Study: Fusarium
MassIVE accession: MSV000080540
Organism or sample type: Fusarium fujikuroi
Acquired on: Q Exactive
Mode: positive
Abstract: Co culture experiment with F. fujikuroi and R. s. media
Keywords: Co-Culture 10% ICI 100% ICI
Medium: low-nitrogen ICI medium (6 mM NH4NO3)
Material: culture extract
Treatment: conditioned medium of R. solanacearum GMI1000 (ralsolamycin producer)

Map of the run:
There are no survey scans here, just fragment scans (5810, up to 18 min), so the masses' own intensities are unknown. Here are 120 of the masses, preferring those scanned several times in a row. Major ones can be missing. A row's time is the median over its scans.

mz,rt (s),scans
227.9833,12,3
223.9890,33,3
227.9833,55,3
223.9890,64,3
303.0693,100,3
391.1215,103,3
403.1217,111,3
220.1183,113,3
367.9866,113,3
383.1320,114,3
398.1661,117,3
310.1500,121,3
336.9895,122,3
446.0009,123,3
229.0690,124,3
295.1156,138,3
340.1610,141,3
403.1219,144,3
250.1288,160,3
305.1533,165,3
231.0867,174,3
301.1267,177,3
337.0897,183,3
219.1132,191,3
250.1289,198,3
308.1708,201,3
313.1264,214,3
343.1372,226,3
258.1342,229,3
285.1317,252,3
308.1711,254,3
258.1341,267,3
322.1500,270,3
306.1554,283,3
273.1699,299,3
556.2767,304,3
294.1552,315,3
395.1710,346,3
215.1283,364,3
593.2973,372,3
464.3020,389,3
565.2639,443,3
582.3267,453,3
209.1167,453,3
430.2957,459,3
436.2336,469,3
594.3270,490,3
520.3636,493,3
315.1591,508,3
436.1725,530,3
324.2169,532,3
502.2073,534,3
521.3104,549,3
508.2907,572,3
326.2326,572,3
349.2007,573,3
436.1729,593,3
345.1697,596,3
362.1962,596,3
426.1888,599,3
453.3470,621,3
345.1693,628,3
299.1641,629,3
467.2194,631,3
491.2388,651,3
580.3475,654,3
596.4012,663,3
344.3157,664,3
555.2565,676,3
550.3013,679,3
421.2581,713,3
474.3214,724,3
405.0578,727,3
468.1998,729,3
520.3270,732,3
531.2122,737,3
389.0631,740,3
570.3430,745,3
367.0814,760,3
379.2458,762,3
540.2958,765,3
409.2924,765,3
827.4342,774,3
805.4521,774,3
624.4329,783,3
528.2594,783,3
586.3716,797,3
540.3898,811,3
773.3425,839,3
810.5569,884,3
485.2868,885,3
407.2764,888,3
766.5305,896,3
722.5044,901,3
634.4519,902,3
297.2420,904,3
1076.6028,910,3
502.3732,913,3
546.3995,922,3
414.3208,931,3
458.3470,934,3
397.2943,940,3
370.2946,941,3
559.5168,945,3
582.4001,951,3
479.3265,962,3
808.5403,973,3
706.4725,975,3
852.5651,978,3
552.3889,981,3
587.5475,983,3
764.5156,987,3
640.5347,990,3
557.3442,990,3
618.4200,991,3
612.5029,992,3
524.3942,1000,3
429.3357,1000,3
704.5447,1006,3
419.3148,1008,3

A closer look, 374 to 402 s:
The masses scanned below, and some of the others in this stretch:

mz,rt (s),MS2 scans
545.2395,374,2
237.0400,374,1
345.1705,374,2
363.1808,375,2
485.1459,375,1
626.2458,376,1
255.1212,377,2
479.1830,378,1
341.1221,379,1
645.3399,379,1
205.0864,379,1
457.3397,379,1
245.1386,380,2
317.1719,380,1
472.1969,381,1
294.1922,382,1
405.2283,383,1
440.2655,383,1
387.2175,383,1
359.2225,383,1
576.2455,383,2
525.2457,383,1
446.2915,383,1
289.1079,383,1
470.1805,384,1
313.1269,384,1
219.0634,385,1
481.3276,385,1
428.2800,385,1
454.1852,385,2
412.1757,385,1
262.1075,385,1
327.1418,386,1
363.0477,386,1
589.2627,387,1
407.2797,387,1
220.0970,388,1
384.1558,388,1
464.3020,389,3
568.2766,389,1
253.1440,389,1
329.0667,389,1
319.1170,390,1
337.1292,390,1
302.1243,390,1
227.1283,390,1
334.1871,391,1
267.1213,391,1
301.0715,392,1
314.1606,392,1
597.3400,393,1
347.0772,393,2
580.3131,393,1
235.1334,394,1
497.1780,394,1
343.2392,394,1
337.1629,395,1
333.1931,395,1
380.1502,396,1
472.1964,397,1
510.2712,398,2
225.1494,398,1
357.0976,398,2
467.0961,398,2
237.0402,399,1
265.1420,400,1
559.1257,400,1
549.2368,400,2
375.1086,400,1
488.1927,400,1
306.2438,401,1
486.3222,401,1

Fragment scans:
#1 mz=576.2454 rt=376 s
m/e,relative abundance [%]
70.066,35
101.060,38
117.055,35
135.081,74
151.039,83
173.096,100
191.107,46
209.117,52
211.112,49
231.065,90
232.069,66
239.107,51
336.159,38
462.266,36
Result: Low-mass fragments fit 117.055 C5H9O3+, 101.060 C5H9O2+, 70.066 C4H8N+. Often a marker: 70.066 (proline immonium); isomers are possible.

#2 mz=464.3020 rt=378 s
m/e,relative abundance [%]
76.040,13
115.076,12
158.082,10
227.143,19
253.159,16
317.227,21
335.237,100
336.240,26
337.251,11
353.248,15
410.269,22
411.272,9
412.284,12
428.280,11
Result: [M+H]+ of C26H41NO6; best candidate, uncertain: 7-oxo-glycodeoxycholate, CC(CCC(=O)NCC(=O)O)C1CCC2C3C(=O)CC4CC(O)CCC4(C)C3CC(O)C12C. Confidence 0.52.
Structure candidates for C26H41NO6 [M+H]+, most likely first:
7-oxo-glycodeoxycholate, CC(CCC(=O)NCC(=O)O)C1CCC2C3C(=O)CC4CC(O)CCC4(C)C3CC(O)C12C (52%)
other (48%)
Peak formulas, by exact mass:
76.040 C2H6NO2+
115.076 C6H11O2+
158.082 C7H12NO3+
227.143 C16H19O+
253.159 C18H21O+
317.227 C24H29+
335.237 C24H31O+
353.248 C24H33O2+
410.269 C26H36NO3+ (loss of 3 H2O)
428.280 C26H38NO4+ (loss of 2 H2O)

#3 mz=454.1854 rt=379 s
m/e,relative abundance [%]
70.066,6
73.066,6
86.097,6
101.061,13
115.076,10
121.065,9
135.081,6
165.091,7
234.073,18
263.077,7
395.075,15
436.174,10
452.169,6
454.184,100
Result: Low-mass fragments fit 115.076 C6H11O2+, 101.061 C5H9O2+, 86.097 C5H12N+, 73.066 C4H9O+, 70.066 C4H8N+. Often a marker: 86.097 (leucine or isoleucine immonium), 70.066 (proline immonium); isomers are possible.

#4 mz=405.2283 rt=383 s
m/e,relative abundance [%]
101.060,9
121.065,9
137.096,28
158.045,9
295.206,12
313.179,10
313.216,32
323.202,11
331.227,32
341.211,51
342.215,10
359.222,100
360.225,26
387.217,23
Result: Formula only (level 4): ion C23H33O6+; adduct uncertain.
Peak formulas, by exact mass:
101.060 C5H9O2+
137.096 C9H13O+
295.206 C21H27O+
313.179 C20H25O3+ (loss of C3H8O3)
313.216 C21H29O2+ (loss of C2H4O4)
323.202 C22H27O2+
331.227 C21H31O3+ (loss of C2H2O3)
341.211 C22H29O3+ (loss of CH2O2 + H2O)
359.222 C22H31O4+ (loss of CH2O2)
387.217 C23H31O5+ (loss of H2O)

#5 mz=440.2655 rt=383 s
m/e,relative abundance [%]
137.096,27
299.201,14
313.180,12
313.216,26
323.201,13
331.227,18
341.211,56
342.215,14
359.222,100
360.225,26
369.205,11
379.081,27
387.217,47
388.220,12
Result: Ranked ion formulas (unconfirmed): C23H38NO7+, score 0.21.

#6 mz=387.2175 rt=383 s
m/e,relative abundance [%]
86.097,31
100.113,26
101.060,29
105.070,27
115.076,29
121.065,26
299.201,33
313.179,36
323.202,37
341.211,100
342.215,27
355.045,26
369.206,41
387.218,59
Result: Precursor loses CH2O2 + H2O to 323.202. Low-mass fragments fit 115.076 C6H11O2+, 105.070 C8H9+, 101.060 C5H9O2+, 100.113 C6H14N+, 86.097 C5H12N+. Often a marker: 86.097 (leucine or isoleucine immonium); isomers are possible.

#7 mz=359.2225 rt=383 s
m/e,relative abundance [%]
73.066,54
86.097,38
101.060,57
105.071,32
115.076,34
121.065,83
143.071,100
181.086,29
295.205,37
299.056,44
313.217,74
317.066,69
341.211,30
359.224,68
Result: Low-mass fragments fit 115.076 C6H11O2+, 105.071 C8H9+, 101.060 C5H9O2+, 86.097 C5H12N+, 73.066 C4H9O+. Often a marker: 86.097 (leucine or isoleucine immonium); isomers are possible.

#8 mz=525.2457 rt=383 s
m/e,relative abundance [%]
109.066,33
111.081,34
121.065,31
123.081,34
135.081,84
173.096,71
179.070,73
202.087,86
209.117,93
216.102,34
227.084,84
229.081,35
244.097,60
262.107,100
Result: Low-mass fragments fit 123.081 C8H11O+, 111.081 C7H11O+, 109.066 C7H9O+.

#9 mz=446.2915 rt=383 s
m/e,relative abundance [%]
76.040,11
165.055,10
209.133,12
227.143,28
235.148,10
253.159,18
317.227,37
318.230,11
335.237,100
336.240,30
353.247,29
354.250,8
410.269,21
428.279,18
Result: Tentatively 7-oxo-glycodeoxycholate, CC(CCC(=O)NCC(=O)O)C1CCC2C3C(=O)CC4CC(O)CCC4(C)C3CC(O)C12C or a related isomer (C26H41NO6, [M+H-H2O]+). Confidence 0.52. Class: Steroids and steroid derivatives.
Structure candidates for C26H41NO6 [M+H-H2O]+, most likely first:
7-oxo-glycodeoxycholate, CC(CCC(=O)NCC(=O)O)C1CCC2C3C(=O)CC4CC(O)CCC4(C)C3CC(O)C12C (42%)
other (58%)
Peak formulas, by exact mass:
76.040 C2H6NO2+
165.055 C9H9O3+
209.133 C16H17+
227.143 C16H19O+
235.148 C18H19+
253.159 C18H21O+
317.227 C24H29+
335.237 C24H31O+
353.247 C24H33O2+ (loss of C2H7NO3)
410.269 C26H36NO3+ (loss of 2 H2O)
428.279 C26H38NO4+ (loss of H2O)

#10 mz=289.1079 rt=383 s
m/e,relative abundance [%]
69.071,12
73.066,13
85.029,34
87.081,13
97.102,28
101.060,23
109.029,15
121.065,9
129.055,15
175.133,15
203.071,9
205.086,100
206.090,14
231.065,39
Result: Ion C16H17O5+, likely [M+H]+ of C16H16O5; structure open. Confidence 0.74.
Peak formulas, by exact mass:
69.071 C5H9+
73.066 C4H9O+
85.029 C4H5O2+
87.081 C5H11O+
101.060 C5H9O2+
109.029 C6H5O2+
129.055 C6H9O3+
203.071 C12H11O3+ (loss of C4H6O2)
205.086 C12H13O3+ (loss of C4H4O2)
231.065 C13H11O4+ (loss of C3H6O)

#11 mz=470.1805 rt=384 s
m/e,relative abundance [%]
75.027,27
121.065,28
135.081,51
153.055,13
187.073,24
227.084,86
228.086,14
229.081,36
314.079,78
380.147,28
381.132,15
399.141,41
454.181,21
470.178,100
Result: Unassigned.

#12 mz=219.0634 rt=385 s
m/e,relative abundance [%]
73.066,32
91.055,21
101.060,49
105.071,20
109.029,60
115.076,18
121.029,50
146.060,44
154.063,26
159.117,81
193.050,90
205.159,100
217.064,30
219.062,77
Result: Low-mass fragments fit 115.076 C6H11O2+, 109.029 C6H5O2+, 105.071 C8H9+, 101.060 C5H9O2+, 91.055 C7H7+, 73.066 C4H9O+. Often a marker: 91.055 (benzyl or tropylium); isomers are possible.

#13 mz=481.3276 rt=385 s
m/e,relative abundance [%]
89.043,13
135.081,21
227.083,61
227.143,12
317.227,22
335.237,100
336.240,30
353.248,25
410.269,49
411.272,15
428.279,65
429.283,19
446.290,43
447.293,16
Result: Comes out with scan 2, and together they fit one molecule, C26H41NO6, as [M+H]+ there and [M+NH4]+ here. The ion is then C26H45N2O6+.
Structure candidates for C26H41NO6 [M+NH4]+, most likely first:
7-oxo-glycodeoxycholate, CC(CCC(=O)NCC(=O)O)C1CCC2C3C(=O)CC4CC(O)CCC4(C)C3CC(O)C12C (60%)
other (40%)
Peak formulas, by exact mass:
227.083 C13H11N2O2+
227.143 C16H19O+
317.227 C24H29+
335.237 C24H31O+
353.248 C24H33O2+
410.269 C26H36NO3+
428.279 C26H38NO4+ (loss of 2 H2O + NH3)
446.290 C26H40NO5+ (loss of H2O + NH3)

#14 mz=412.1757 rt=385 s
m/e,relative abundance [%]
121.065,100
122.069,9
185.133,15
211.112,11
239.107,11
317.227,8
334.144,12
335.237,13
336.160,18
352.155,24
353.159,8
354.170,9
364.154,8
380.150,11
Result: Ion formula C23H26NO6+; adduct and structure open. Confidence 0.97.
Peak formulas, by exact mass:
185.133 C14H17+
211.112 C15H15O+
239.107 C16H15O2+
334.144 C21H20NO3+ (loss of C2H6O3)
336.160 C21H22NO3+ (loss of C2H4O3)
352.155 C21H22NO4+ (loss of C2H4O2)
354.170 C21H24NO4+ (loss of C2H2O2)
364.154 C22H22NO4+ (loss of CH4O2)
380.150 C22H22NO5+ (loss of CH4O)

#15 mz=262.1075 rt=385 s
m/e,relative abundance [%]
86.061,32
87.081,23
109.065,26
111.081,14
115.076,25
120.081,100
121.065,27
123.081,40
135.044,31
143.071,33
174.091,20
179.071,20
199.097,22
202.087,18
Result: Ion formula probably C14H16NO4+. Confidence 0.77.
Peak formulas, by exact mass:
86.061 C4H8NO+
87.081 C5H11O+
109.065 C7H9O+
111.081 C7H11O+
115.076 C6H11O2+
120.081 C8H10N+
123.081 C8H11O+
135.044 C8H7O2+
143.071 C7H11O3+
174.091 C11H12NO+ (loss of C3H4O3)
179.071 C10H11O3+ (loss of C4H5NO)
202.087 C12H12NO2+ (loss of C2H4O2)

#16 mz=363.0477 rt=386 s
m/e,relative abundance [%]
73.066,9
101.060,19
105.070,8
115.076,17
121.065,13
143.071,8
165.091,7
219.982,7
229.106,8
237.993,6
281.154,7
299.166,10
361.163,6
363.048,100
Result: Low-mass fragments fit 143.071 C7H11O3+, 115.076 C6H11O2+, 105.070 C8H9+, 101.060 C5H9O2+, 73.066 C4H9O+.

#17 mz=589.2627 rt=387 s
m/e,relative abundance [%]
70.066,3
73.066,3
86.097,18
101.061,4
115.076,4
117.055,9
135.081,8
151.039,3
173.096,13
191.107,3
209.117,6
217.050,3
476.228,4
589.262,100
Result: Low-mass fragments fit 117.055 C5H9O3+, 101.061 C5H9O2+, 86.097 C5H12N+, 73.066 C4H9O+, 70.066 C4H8N+. Often a marker: 86.097 (leucine or isoleucine immonium), 70.066 (proline immonium); isomers are possible.

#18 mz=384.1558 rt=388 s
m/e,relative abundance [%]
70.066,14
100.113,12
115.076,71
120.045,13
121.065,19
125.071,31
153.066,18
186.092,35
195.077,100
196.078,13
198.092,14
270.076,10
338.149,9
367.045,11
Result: Ion C20H22N3O5+, likely [M+H]+ of C20H21N3O5; structure open. Confidence 0.79.
Peak formulas, by exact mass:
70.066 C4H8N+
100.113 C6H14N+
115.076 C6H11O2+
120.045 C7H6NO+
125.071 C6H9N2O+
153.066 C7H9N2O2+
186.092 C12H12NO+
195.077 C9H11N2O3+
198.092 C13H12NO+
270.076 C15H12NO4+
338.149 C19H20N3O3+ (loss of CH2O2)

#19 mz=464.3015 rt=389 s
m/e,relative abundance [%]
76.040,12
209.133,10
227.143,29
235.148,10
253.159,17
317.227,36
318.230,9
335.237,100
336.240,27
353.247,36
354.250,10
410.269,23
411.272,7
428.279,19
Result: Ion formula C26H42NO6+; adduct and structure open. Confidence 1.00. Class: Steroids and steroid derivatives.
Peak formulas, by exact mass:
76.040 C2H6NO2+
209.133 C16H17+
227.143 C16H19O+
235.148 C18H19+
253.159 C18H21O+
317.227 C24H29+
335.237 C24H31O+
353.247 C24H33O2+
410.269 C26H36NO3+ (loss of 3 H2O)
428.279 C26H38NO4+ (loss of 2 H2O)

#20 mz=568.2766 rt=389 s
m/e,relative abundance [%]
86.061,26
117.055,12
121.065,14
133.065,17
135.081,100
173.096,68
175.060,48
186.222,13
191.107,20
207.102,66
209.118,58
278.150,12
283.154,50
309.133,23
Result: Low-mass fragments fit 117.055 C5H9O3+, 86.061 C4H8NO+. Ranked ion formulas (unconfirmed): C28H42NO11+, score 0.35.

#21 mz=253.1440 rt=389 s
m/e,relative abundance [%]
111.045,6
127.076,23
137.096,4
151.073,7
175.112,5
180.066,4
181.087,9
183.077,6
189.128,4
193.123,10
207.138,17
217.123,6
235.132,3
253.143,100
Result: Ion formula probably C14H21O4+. Confidence 0.82.
Peak formulas, by exact mass:
111.045 C6H7O2+
127.076 C7H11O2+
137.096 C9H13O+
175.112 C12H15O+ (loss of C2H6O3)
181.087 C10H13O3+ (loss of C4H8O)
189.128 C13H17O+ (loss of CH2O2 + H2O)
193.123 C12H17O2+ (loss of C2H4O2)
207.138 C13H19O2+ (loss of CH2O2)
217.123 C14H17O2+ (loss of 2 H2O)
235.132 C14H19O3+ (loss of H2O)
253.143 C14H21O4+ precursor

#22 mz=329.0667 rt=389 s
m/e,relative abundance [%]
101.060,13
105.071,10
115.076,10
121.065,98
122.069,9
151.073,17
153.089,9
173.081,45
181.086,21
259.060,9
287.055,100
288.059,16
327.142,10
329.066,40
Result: Low-mass fragments fit 115.076 C6H11O2+, 105.071 C8H9+, 101.060 C5H9O2+. Ranked ion formulas (unconfirmed): C12H18NaO7S+, score 0.41.

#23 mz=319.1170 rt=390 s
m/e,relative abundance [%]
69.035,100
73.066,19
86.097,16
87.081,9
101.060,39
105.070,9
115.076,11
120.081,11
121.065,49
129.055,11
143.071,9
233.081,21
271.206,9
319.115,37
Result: Low-mass fragments fit 143.071 C7H11O3+, 129.055 C6H9O3+, 120.081 C8H10N+, 115.076 C6H11O2+, 105.070 C8H9+, 101.060 C5H9O2+, 87.081 C5H11O+, 86.097 C5H12N+, 73.066 C4H9O+, 69.035 C4H5O+. Often a marker: 86.097 (leucine or isoleucine immonium); isomers are possible.

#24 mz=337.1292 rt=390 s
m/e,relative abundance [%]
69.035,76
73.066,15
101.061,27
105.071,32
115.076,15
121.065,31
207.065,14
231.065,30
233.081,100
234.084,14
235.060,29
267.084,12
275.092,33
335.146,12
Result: Low-mass fragments fit 115.076 C6H11O2+, 105.071 C8H9+, 101.061 C5H9O2+, 73.066 C4H9O+, 69.035 C4H5O+. Ranked ion formulas (unconfirmed): C17H21O7+, score 0.19.

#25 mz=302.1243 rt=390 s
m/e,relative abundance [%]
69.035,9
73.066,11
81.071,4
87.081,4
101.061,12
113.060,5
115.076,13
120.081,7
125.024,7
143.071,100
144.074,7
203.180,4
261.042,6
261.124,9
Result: Low-mass fragments fit 125.024 C6H5O3+, 120.081 C8H10N+, 115.076 C6H11O2+, 101.061 C5H9O2+, 73.066 C4H9O+, 69.035 C4H5O+. Ranked ion formulas (unconfirmed): C13H20NO7+, score 0.12.

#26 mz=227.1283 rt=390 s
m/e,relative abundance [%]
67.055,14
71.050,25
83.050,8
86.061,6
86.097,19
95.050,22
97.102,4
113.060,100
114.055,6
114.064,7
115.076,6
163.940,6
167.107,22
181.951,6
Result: Precursor loses C2H4O2 to 167.107. Low-mass fragments fit 113.060 C6H9O2+, 95.050 C6H7O+, 86.097 C5H12N+, 83.050 C5H7O+, 71.050 C4H7O+, 67.055 C5H7+. Often a marker: 86.097 (leucine or isoleucine immonium); isomers are possible.

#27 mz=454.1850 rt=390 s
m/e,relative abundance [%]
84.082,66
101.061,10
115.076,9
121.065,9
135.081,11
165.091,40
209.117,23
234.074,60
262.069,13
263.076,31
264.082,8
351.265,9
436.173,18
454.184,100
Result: Low-mass fragments fit 101.061 C5H9O2+, 84.082 C5H10N+. Often a marker: 84.082 (lysine or pipecolate immonium); isomers are possible.

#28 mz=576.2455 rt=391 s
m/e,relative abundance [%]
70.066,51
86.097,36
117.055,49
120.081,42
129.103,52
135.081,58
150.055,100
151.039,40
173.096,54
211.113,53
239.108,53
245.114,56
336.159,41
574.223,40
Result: Low-mass fragments fit 120.081 C8H10N+, 117.055 C5H9O3+, 86.097 C5H12N+, 70.066 C4H8N+. Often a marker: 120.081 (phenylalanine immonium), 86.097 (leucine or isoleucine immonium), 70.066 (proline immonium); isomers are possible.

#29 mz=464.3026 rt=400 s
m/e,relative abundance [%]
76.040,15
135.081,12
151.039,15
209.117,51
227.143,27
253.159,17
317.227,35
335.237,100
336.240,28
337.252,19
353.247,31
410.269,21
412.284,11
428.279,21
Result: [M+H]+ of C26H41NO6; best candidate, uncertain: 7-oxo-glycodeoxycholate, CC(CCC(=O)NCC(=O)O)C1CCC2C3C(=O)CC4CC(O)CCC4(C)C3CC(O)C12C. Confidence 0.53.
Structure candidates for C26H41NO6 [M+H]+, most likely first:
7-oxo-glycodeoxycholate, CC(CCC(=O)NCC(=O)O)C1CCC2C3C(=O)CC4CC(O)CCC4(C)C3CC(O)C12C (53%)
other (47%)
Peak formulas, by exact mass:
76.040 C2H6NO2+
151.039 C8H7O3+
209.117 C12H17O3+
227.143 C16H19O+
253.159 C18H21O+
317.227 C24H29+
335.237 C24H31O+
353.247 C24H33O2+
410.269 C26H36NO3+ (loss of 3 H2O)
428.279 C26H38NO4+ (loss of 2 H2O)

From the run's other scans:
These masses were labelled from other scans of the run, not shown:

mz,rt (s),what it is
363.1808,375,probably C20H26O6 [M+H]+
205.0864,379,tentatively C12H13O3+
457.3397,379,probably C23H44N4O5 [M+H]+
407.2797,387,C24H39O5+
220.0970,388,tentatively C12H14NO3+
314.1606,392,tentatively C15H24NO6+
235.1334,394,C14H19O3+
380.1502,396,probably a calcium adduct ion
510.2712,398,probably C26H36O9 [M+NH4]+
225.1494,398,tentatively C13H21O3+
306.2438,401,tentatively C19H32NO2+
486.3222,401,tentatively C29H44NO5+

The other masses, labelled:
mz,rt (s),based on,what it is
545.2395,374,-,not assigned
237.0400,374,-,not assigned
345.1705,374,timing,probably [M+H-H2O]+ of the molecule that gives 363.1808 (C20H26O6)
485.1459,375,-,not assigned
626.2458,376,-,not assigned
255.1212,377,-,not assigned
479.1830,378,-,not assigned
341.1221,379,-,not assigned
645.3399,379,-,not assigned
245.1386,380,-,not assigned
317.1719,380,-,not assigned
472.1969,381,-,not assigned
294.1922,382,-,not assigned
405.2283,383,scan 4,C23H33O6+
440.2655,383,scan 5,not assigned
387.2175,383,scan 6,not assigned
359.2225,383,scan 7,not assigned
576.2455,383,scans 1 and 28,not assigned
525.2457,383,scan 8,not assigned
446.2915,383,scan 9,"tentatively 7-oxo-glycodeoxycholate or an isomer, C26H41NO6 [M+H-H2O]+"
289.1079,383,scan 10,probably C16H16O5 [M+H]+
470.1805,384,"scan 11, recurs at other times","not assigned (perhaps background, or a peak's tail)"
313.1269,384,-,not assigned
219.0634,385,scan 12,not assigned
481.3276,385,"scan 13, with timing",probably [M+NH4]+ of the molecule that gives 464.3020 (tentatively 7-oxo-glycodeoxycholate)
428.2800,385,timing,probably [M+H-2H2O]+ of the molecule that gives 464.3020 (tentatively 7-oxo-glycodeoxycholate)
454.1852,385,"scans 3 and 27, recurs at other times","not assigned (perhaps background, or a peak's tail)"
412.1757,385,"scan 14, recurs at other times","C23H26NO6+ (perhaps background, or a peak's tail)"
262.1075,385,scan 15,tentatively C14H16NO4+
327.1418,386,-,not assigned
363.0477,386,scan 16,not assigned
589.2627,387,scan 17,not assigned
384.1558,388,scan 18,probably C20H21N3O5 [M+H]+
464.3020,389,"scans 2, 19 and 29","tentatively 7-oxo-glycodeoxycholate, C26H41NO6 [M+H]+"
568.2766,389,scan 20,not assigned
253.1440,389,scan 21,tentatively C14H21O4+
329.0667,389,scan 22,not assigned
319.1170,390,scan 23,not assigned
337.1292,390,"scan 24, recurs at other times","not assigned (perhaps background, or a peak's tail)"
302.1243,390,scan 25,not assigned
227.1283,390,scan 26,not assigned
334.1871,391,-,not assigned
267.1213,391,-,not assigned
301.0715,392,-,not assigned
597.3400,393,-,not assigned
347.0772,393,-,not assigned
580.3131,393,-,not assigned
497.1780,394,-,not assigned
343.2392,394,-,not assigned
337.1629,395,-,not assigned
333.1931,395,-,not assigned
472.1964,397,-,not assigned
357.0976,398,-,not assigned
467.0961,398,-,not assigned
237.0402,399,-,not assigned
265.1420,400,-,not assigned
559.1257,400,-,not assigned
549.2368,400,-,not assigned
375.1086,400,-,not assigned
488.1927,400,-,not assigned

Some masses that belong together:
- At 375 s, 2 masses probably come from one molecule, C20H26O6: 363.1808 [M+H]+ and 345.1705 [M+H-H2O]+.
- At 389 s, 3 masses probably come from one molecule, tentatively 7-oxo-glycodeoxycholate (C26H41NO6): 464.3020 [M+H]+, 481.3276 [M+NH4]+ and 428.2800 [M+H-2H2O]+.